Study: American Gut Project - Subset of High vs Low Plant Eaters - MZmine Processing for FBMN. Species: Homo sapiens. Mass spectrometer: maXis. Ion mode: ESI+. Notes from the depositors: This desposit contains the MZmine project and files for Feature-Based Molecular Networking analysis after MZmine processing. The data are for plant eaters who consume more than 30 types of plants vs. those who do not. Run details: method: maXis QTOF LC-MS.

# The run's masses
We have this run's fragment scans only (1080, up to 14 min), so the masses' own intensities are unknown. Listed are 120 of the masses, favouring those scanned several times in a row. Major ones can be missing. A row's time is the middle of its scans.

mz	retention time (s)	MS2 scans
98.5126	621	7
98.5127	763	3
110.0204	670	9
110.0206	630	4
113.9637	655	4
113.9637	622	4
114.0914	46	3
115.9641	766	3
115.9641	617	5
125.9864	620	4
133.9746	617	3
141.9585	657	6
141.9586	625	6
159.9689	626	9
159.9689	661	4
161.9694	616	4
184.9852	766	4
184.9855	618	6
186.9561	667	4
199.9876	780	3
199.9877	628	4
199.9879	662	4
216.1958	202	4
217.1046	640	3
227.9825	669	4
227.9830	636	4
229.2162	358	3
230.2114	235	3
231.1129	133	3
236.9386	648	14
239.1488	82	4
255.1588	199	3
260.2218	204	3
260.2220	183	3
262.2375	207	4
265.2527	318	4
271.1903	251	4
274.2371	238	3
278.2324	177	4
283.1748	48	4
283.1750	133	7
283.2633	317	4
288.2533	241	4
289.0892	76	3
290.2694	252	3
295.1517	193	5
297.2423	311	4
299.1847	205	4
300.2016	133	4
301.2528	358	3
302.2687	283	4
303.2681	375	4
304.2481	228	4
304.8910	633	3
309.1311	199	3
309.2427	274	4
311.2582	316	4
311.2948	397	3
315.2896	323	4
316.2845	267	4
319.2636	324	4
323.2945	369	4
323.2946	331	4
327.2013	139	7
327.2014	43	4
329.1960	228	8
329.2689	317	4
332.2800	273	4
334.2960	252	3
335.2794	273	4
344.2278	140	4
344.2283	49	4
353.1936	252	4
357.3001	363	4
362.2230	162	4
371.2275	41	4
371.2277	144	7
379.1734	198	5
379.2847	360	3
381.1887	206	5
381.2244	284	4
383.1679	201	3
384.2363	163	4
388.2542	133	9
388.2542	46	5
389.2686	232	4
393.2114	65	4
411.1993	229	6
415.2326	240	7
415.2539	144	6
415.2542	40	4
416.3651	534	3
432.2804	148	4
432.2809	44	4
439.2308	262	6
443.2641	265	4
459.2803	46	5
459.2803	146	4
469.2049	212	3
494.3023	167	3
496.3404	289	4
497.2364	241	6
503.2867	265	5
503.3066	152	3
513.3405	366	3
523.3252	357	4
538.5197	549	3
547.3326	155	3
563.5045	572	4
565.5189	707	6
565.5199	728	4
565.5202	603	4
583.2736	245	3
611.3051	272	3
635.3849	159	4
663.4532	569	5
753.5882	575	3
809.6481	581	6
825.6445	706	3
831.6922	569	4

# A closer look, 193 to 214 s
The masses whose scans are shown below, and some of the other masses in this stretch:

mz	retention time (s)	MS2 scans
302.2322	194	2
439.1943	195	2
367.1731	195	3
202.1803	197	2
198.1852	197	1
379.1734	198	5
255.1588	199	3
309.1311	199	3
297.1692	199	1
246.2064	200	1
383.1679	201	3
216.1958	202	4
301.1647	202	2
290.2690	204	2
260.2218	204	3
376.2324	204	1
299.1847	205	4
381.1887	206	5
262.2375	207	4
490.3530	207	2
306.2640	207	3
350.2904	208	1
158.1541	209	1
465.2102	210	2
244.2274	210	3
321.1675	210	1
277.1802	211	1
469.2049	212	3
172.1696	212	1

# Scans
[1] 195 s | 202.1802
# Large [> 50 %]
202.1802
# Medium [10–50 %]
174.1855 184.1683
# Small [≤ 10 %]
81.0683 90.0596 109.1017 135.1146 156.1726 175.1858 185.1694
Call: C11H24NO2+; most likely C11H23NO2 as [M+H]+. No structure assigned. This scan alone may not settle the call.
Peak formulas, by exact mass:
  109.1017 C8H13+
  174.1855 C10H24NO+ (loss of CO)
  202.1802 C11H24NO2+ (precursor)

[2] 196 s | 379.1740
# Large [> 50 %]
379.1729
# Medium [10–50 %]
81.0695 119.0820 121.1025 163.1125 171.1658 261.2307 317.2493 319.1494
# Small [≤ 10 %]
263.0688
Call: Ion formula probably C18H28NaO7+. This scan alone may not settle the call.

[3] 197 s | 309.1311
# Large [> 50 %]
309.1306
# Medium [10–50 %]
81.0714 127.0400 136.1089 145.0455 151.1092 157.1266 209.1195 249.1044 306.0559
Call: Ion formula probably C14H22NaO6+. This scan alone may not settle the call.

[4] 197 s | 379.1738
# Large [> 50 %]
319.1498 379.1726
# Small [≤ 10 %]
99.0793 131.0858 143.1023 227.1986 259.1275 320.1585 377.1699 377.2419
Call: Ion formula probably C18H28NaO7+. This scan alone may not settle the call.

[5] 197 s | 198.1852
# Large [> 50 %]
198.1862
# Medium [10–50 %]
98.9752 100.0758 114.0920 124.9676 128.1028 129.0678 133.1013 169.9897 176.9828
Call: C12H24NO+; most likely C12H23NO as [M+H]+. No structure assigned.

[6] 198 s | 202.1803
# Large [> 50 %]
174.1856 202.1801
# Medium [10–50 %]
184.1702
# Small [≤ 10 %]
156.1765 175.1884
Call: C11H24NO2+; most likely C11H23NO2 as [M+H]+. No structure assigned.
Possible structures for C11H23NO2 [M+H]+ (probability):
  CCCCCCCCN(C=O)CCO (in silico): 0.18
  other: 0.82
Peak formulas, by exact mass:
  174.1856 C10H24NO+ (loss of CO)
  184.1702 C11H22NO+ (loss of H2O)
  202.1801 C11H24NO2+ (precursor)

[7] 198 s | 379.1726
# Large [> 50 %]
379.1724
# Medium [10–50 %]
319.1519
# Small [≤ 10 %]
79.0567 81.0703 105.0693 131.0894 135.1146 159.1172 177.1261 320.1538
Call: Ion formula probably C18H28NaO7+.
Peak formulas, by exact mass:
  81.0703 C6H9+
  105.0693 C8H9+
  159.1172 C12H15+
  177.1261 C10H18NaO+
  319.1519 C16H24NaO5+ (loss of C2H4O2)
  379.1724 C18H28NaO7+ (precursor)

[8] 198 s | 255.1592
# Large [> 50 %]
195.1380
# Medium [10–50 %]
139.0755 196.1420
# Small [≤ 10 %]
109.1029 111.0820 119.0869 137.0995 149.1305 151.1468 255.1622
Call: C14H23O4+; most likely C14H22O4 as [M+H]+. No structure assigned. This scan alone may not settle the call.
Peak formulas, by exact mass:
  139.0755 C8H11O2+
  195.1380 C12H19O2+ (loss of C2H4O2)
  255.1622 C14H23O4+ (precursor)

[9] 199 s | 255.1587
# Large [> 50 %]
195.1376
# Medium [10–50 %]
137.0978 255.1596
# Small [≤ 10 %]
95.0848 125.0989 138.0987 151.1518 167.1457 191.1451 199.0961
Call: Ion formula probably C14H23O4+. This scan alone may not settle the call.
Peak formulas, by exact mass:
  195.1376 C12H19O2+ (loss of C2H4O2)
  255.1596 C14H23O4+ (precursor)

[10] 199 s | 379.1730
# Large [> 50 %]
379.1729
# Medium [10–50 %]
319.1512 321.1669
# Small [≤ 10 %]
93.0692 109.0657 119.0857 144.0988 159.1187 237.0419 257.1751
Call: Ion formula probably C18H28NaO7+.
Peak formulas, by exact mass:
  93.0692 C7H9+
  109.0657 C7H9O+
  119.0857 C9H11+
  257.1751 C14H25O4+
  319.1512 C16H24NaO5+ (loss of C2H4O2)
  321.1669 C16H26NaO5+ (loss of C2H2O2)
  379.1729 C18H28NaO7+ (precursor)

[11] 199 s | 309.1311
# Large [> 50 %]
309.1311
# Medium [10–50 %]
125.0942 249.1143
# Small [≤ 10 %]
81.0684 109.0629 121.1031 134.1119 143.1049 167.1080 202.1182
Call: No formula scored well. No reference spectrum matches.

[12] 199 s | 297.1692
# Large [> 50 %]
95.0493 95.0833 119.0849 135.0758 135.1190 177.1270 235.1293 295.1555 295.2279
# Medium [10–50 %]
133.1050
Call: Ion formula probably C16H25O5+.

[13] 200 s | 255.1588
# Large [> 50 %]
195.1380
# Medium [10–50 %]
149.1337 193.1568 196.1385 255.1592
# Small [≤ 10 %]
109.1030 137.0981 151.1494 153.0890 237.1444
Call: Ion formula probably C14H23O4+. This scan alone may not settle the call.
Peak formulas, by exact mass:
  195.1380 C12H19O2+ (loss of C2H4O2)
  255.1592 C14H23O4+ (precursor)

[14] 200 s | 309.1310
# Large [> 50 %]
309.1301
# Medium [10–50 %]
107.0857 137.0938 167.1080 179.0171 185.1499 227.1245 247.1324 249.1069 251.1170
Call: Ion formula probably C14H22NaO6+.

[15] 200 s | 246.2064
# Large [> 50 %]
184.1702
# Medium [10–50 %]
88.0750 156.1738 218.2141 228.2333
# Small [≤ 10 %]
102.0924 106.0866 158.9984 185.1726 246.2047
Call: Ion formula probably C13H28NO3+. This ion alone may not settle the call.
Peak formulas, by exact mass:
  88.0750 C4H10NO+
  102.0924 C5H12NO+
  106.0866 C4H12NO2+
  184.1702 C11H22NO+ (loss of C2H6O2)
  246.2047 C13H28NO3+ (precursor)

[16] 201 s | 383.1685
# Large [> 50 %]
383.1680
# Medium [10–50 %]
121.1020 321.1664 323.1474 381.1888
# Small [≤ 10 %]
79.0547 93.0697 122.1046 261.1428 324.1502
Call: C17H28NaO8+; most likely C17H28O8 as [M+Na]+. No structure assigned. Likely class: Carboxylic acids and derivatives.
Possible structures for C17H28O8 [M+Na]+ (probability):
  4,6,8-triacetyloxynonan-2-yl acetate, CC(=O)OC(C)CC(CC(CC(C)OC(C)=O)OC(C)=O)OC(C)=O: 0.25
  [5-acetyloxy-3,3-bis(2-acetyloxyethyl)pentyl] acetate, CC(=O)OCCC(CCOC(C)=O)(CCOC(C)=O)CCOC(C)=O: 0.23
  [(2R,3R,4R,5S)-3,4,5-triacetyloxynonan-2-yl] acetate, CCCCC(OC(C)=O)C(OC(C)=O)C(OC(C)=O)C(C)OC(C)=O: 0.08
  other: 0.44
Peak formulas, by exact mass:
  79.0547 C6H7+
  93.0697 C7H9+
  121.1020 C9H13+
  321.1664 C16H26NaO5+ (loss of CH2O3)
  323.1474 C15H24NaO6+ (loss of C2H4O2)
  383.1680 C17H28NaO8+ (precursor)

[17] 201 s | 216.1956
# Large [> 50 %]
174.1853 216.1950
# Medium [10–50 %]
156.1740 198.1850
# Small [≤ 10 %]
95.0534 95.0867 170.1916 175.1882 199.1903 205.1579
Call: C12H26NO2+; most likely C12H25NO2 as [M+H]+. No structure assigned. This scan alone may not settle the call.
Possible structures for C12H25NO2 [M+H]+ (probability):
  CC(=O)NCCCCCCCCCCO (in silico): 0.13
  CCCCCCCCN(CCO)C(C)=O (in silico): 0.04
  other: 0.83
Peak formulas, by exact mass:
  156.1740 C10H22N+ (loss of C2H4O2)
  174.1853 C10H24NO+ (loss of C2H2O)
  198.1850 C12H24NO+ (loss of H2O)
  216.1950 C12H26NO2+ (precursor)

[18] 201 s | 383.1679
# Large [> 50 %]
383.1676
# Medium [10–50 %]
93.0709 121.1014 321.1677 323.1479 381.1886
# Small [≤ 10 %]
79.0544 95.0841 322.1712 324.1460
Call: C17H28NaO8+; most likely C17H28O8 as [M+Na]+. No structure assigned. Likely class: Carboxylic acids and derivatives.
Possible structures for C17H28O8 [M+Na]+ (probability):
  4,6,8-triacetyloxynonan-2-yl acetate, CC(=O)OC(C)CC(CC(CC(C)OC(C)=O)OC(C)=O)OC(C)=O: 0.25
  [5-acetyloxy-3,3-bis(2-acetyloxyethyl)pentyl] acetate, CC(=O)OCCC(CCOC(C)=O)(CCOC(C)=O)CCOC(C)=O: 0.23
  [(2R,3R,4R,5S)-3,4,5-triacetyloxynonan-2-yl] acetate, CCCCC(OC(C)=O)C(OC(C)=O)C(OC(C)=O)C(C)OC(C)=O: 0.08
  other: 0.44
Peak formulas, by exact mass:
  79.0544 C6H7+
  93.0709 C7H9+
  121.1014 C9H13+
  321.1677 C16H26NaO5+ (loss of CH2O3)
  323.1479 C15H24NaO6+ (loss of C2H4O2)
  383.1676 C17H28NaO8+ (precursor)

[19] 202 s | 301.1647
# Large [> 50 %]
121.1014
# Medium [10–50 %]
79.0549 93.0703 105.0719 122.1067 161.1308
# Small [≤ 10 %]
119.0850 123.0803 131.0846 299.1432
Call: C15H25O6+; most likely C15H24O6 as [M+H]+. No structure assigned. This scan alone may not settle the call.
Peak formulas, by exact mass:
  79.0549 C6H7+
  93.0703 C7H9+
  119.0850 C9H11+
  121.1014 C9H13+
  123.0803 C8H11O+

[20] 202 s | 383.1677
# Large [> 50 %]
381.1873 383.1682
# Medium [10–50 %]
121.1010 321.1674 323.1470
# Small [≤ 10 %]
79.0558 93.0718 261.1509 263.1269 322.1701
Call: C17H28NaO8+; most likely C17H28O8 as [M+Na]+. No structure assigned.

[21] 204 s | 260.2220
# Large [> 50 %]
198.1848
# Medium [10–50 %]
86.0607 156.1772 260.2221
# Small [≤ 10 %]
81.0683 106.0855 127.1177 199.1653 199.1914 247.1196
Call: [M+H]+ of C14H29NO3; best candidate, uncertain: N-[2-(2-hydroxyethoxy)ethyl]decanamide, CCCCCCCCCC(=O)NCCOCCO. This scan alone may not settle the call.
Possible structures for C14H29NO3 [M+H]+ (probability):
  N-[2-(2-hydroxyethoxy)ethyl]decanamide, CCCCCCCCCC(=O)NCCOCCO: 0.50
  other: 0.50
Peak formulas, by exact mass:
  86.0607 C4H8NO+
  198.1848 C12H24NO+ (loss of C2H6O2)
  260.2221 C14H30NO3+ (precursor)

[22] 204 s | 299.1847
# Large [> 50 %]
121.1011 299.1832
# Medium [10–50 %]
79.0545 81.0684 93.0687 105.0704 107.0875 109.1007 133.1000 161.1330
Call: Low-mass fragments fit 161.1330 C12H17+, 121.1011 C9H13+, 105.0704 C8H9+, 79.0545 C6H7+. Formula candidates: C16H27O5+ 0.14. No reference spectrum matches.

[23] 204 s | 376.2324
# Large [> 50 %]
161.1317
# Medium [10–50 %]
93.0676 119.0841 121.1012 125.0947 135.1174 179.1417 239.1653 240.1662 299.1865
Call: Ion formula probably C18H34NO7+. This scan alone may not settle the call.
Peak formulas, by exact mass:
  121.1012 C9H13+
  135.1174 C10H15+
  161.1317 C12H17+
  239.1653 C14H23O3+
  299.1865 C16H27O5+ (loss of C2H7NO2)

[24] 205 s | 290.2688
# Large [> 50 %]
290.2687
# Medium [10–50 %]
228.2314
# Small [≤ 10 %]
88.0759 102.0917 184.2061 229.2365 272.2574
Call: C16H36NO3+; most likely C16H35NO3 as [M+H]+. No structure assigned.

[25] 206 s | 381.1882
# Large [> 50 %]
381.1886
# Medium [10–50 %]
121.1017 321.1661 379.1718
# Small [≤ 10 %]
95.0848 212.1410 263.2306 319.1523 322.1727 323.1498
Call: Low-mass fragments fit 121.1017 C9H13+. No formula scored well. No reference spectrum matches.

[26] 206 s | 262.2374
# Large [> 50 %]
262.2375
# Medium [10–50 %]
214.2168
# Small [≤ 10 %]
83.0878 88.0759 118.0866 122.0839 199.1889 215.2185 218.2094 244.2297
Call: C14H32NO3+; most likely C14H31NO3 as [M+H]+. No structure assigned.
Possible structures for C14H31NO3 [M+H]+ (probability):
  N,N-bis(2-hydroxyethyl)decan-1-amine oxide, CCCCCCCCCC[N+]([O-])(CCO)CCO: 0.35
  other: 0.65
Peak formulas, by exact mass:
  88.0759 C4H10NO+
  118.0866 C5H12NO2+
  214.2168 C13H28NO+ (loss of CH4O2)
  262.2375 C14H32NO3+ (precursor)

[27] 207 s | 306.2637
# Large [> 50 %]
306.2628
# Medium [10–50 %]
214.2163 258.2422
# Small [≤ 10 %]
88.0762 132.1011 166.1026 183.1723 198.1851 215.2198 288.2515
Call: Ion formula probably C16H36NO4+. This scan alone may not settle the call.
Peak formulas, by exact mass:
  88.0762 C4H10NO+
  132.1011 C6H14NO2+
  214.2163 C13H28NO+ (loss of C3H8O3)
  258.2422 C15H32NO2+ (loss of CH4O2)
  306.2628 C16H36NO4+ (precursor)

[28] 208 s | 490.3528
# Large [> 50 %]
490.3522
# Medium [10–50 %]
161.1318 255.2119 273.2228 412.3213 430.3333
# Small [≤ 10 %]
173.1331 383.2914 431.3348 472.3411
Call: C29H48NO5+; most likely C29H47NO5 as [M+H]+. No structure assigned. Likely class: Steroids and steroid derivatives.
Possible structures for C29H47NO5 [M+H]+ (probability):
  CC(=O)OC1CC(CO)CNC12OC1CC3C4CCC5CC(O)CCC5(C)C4CCC3(C)C1C2C (in silico): 0.15
  CC(=O)OC1CCC2(C)C(CCC3C2CCC2(C)C3CC3OC4(NCC(CO)CC4O)C(C)C32)C1 (in silico): 0.03
  other: 0.82
Peak formulas, by exact mass:
  161.1318 C12H17+
  173.1331 C13H17+
  255.2119 C19H27+
  412.3213 C27H42NO2+ (loss of C2H6O3)
  430.3333 C27H44NO3+ (loss of C2H4O2)
  472.3411 C29H46NO4+ (loss of H2O)
  490.3522 C29H48NO5+ (precursor)

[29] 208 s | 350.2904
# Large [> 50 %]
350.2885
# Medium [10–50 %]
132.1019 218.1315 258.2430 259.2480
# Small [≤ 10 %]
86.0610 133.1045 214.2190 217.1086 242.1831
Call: Low-mass fragments fit 132.1019 C6H14NO2+. No formula scored well. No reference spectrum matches.

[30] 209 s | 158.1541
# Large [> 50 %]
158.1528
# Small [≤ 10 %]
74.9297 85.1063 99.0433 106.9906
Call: Ion formula probably C9H20NO+.

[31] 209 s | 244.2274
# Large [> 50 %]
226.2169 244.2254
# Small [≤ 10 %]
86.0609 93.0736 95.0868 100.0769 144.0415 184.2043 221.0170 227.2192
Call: Precursor loses H2O to 226.2169. Formula candidates: C14H30NO2+ 0.59. Top candidate: [M+H]+ of C14H29NO2. Under C14H30NO2+: fragment formulas: 226.2169 C14H28NO+, 86.0609 C4H8NO+. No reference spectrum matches.

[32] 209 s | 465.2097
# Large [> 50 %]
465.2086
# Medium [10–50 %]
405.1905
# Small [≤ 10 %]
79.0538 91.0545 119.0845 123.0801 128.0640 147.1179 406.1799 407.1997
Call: Ion formula C22H34NaO9+; adduct and structure open.

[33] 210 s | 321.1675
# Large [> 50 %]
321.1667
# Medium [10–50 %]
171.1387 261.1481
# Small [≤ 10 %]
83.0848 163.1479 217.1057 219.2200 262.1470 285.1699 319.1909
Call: Ion formula probably C16H26NaO5+.
Peak formulas, by exact mass:
  83.0848 C6H11+
  163.1479 C12H19+
  171.1387 C10H19O2+
  217.1057 C8H18NaO5+
  261.1481 C16H21O3+
  285.1699 C15H25O5+ (loss of CHNa)
  321.1667 C16H26NaO5+ (precursor)

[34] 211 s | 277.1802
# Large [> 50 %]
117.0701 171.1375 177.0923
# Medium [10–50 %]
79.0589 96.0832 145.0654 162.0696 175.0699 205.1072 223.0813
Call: Ion formula C17H25O3+; adduct and structure open.
Possible structures for C17H26O4 [M+H-H2O]+ (probability):
  6-Gingerol, CCCCCC(O)CC(=O)CCc1ccc(O)c(OC)c1: 0.42
  other: 0.58
Peak formulas, by exact mass:
  117.0701 C9H9+
  145.0654 C10H9O+
  171.1375 C10H19O2+

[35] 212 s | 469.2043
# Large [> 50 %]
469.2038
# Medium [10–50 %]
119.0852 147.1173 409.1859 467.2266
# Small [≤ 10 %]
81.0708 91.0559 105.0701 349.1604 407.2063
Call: Low-mass fragments fit 147.1173 C11H15+, 119.0852 C9H11+, 105.0701 C8H9+. No formula scored well. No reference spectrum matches.

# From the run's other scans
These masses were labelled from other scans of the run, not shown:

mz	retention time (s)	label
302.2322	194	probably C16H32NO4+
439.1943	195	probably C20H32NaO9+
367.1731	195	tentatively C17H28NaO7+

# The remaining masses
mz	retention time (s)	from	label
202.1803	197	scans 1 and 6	probably C11H23NO2 [M+H]+
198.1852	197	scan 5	probably C12H23NO [M+H]+
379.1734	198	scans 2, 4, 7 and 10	tentatively C18H28NaO7+
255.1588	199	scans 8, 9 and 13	probably C14H22O4 [M+H]+
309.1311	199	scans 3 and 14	tentatively C14H22NaO6+
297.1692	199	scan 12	tentatively C16H25O5+
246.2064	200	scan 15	tentatively C13H28NO3+
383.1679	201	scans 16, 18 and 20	probably C17H28O8 [M+Na]+
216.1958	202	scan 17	probably C12H25NO2 [M+H]+
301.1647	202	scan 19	probably C15H24O6 [M+H]+
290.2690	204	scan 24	probably C16H35NO3 [M+H]+
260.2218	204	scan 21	tentatively N-[2-(2-hydroxyethoxy)ethyl]decanamide, C14H29NO3 [M+H]+, usually a lab contaminant
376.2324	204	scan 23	tentatively C18H34NO7+
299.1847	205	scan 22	not assigned
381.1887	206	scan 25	not assigned
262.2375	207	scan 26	probably C14H31NO3 [M+H]+
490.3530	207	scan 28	probably C29H47NO5 [M+H]+
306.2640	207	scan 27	tentatively C16H36NO4+
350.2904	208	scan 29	not assigned
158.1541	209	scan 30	tentatively C9H20NO+
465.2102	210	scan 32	probably C22H34NaO9+
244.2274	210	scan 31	not assigned
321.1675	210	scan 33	tentatively C16H26NaO5+
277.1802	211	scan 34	C17H25O3+
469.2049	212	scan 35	not assigned
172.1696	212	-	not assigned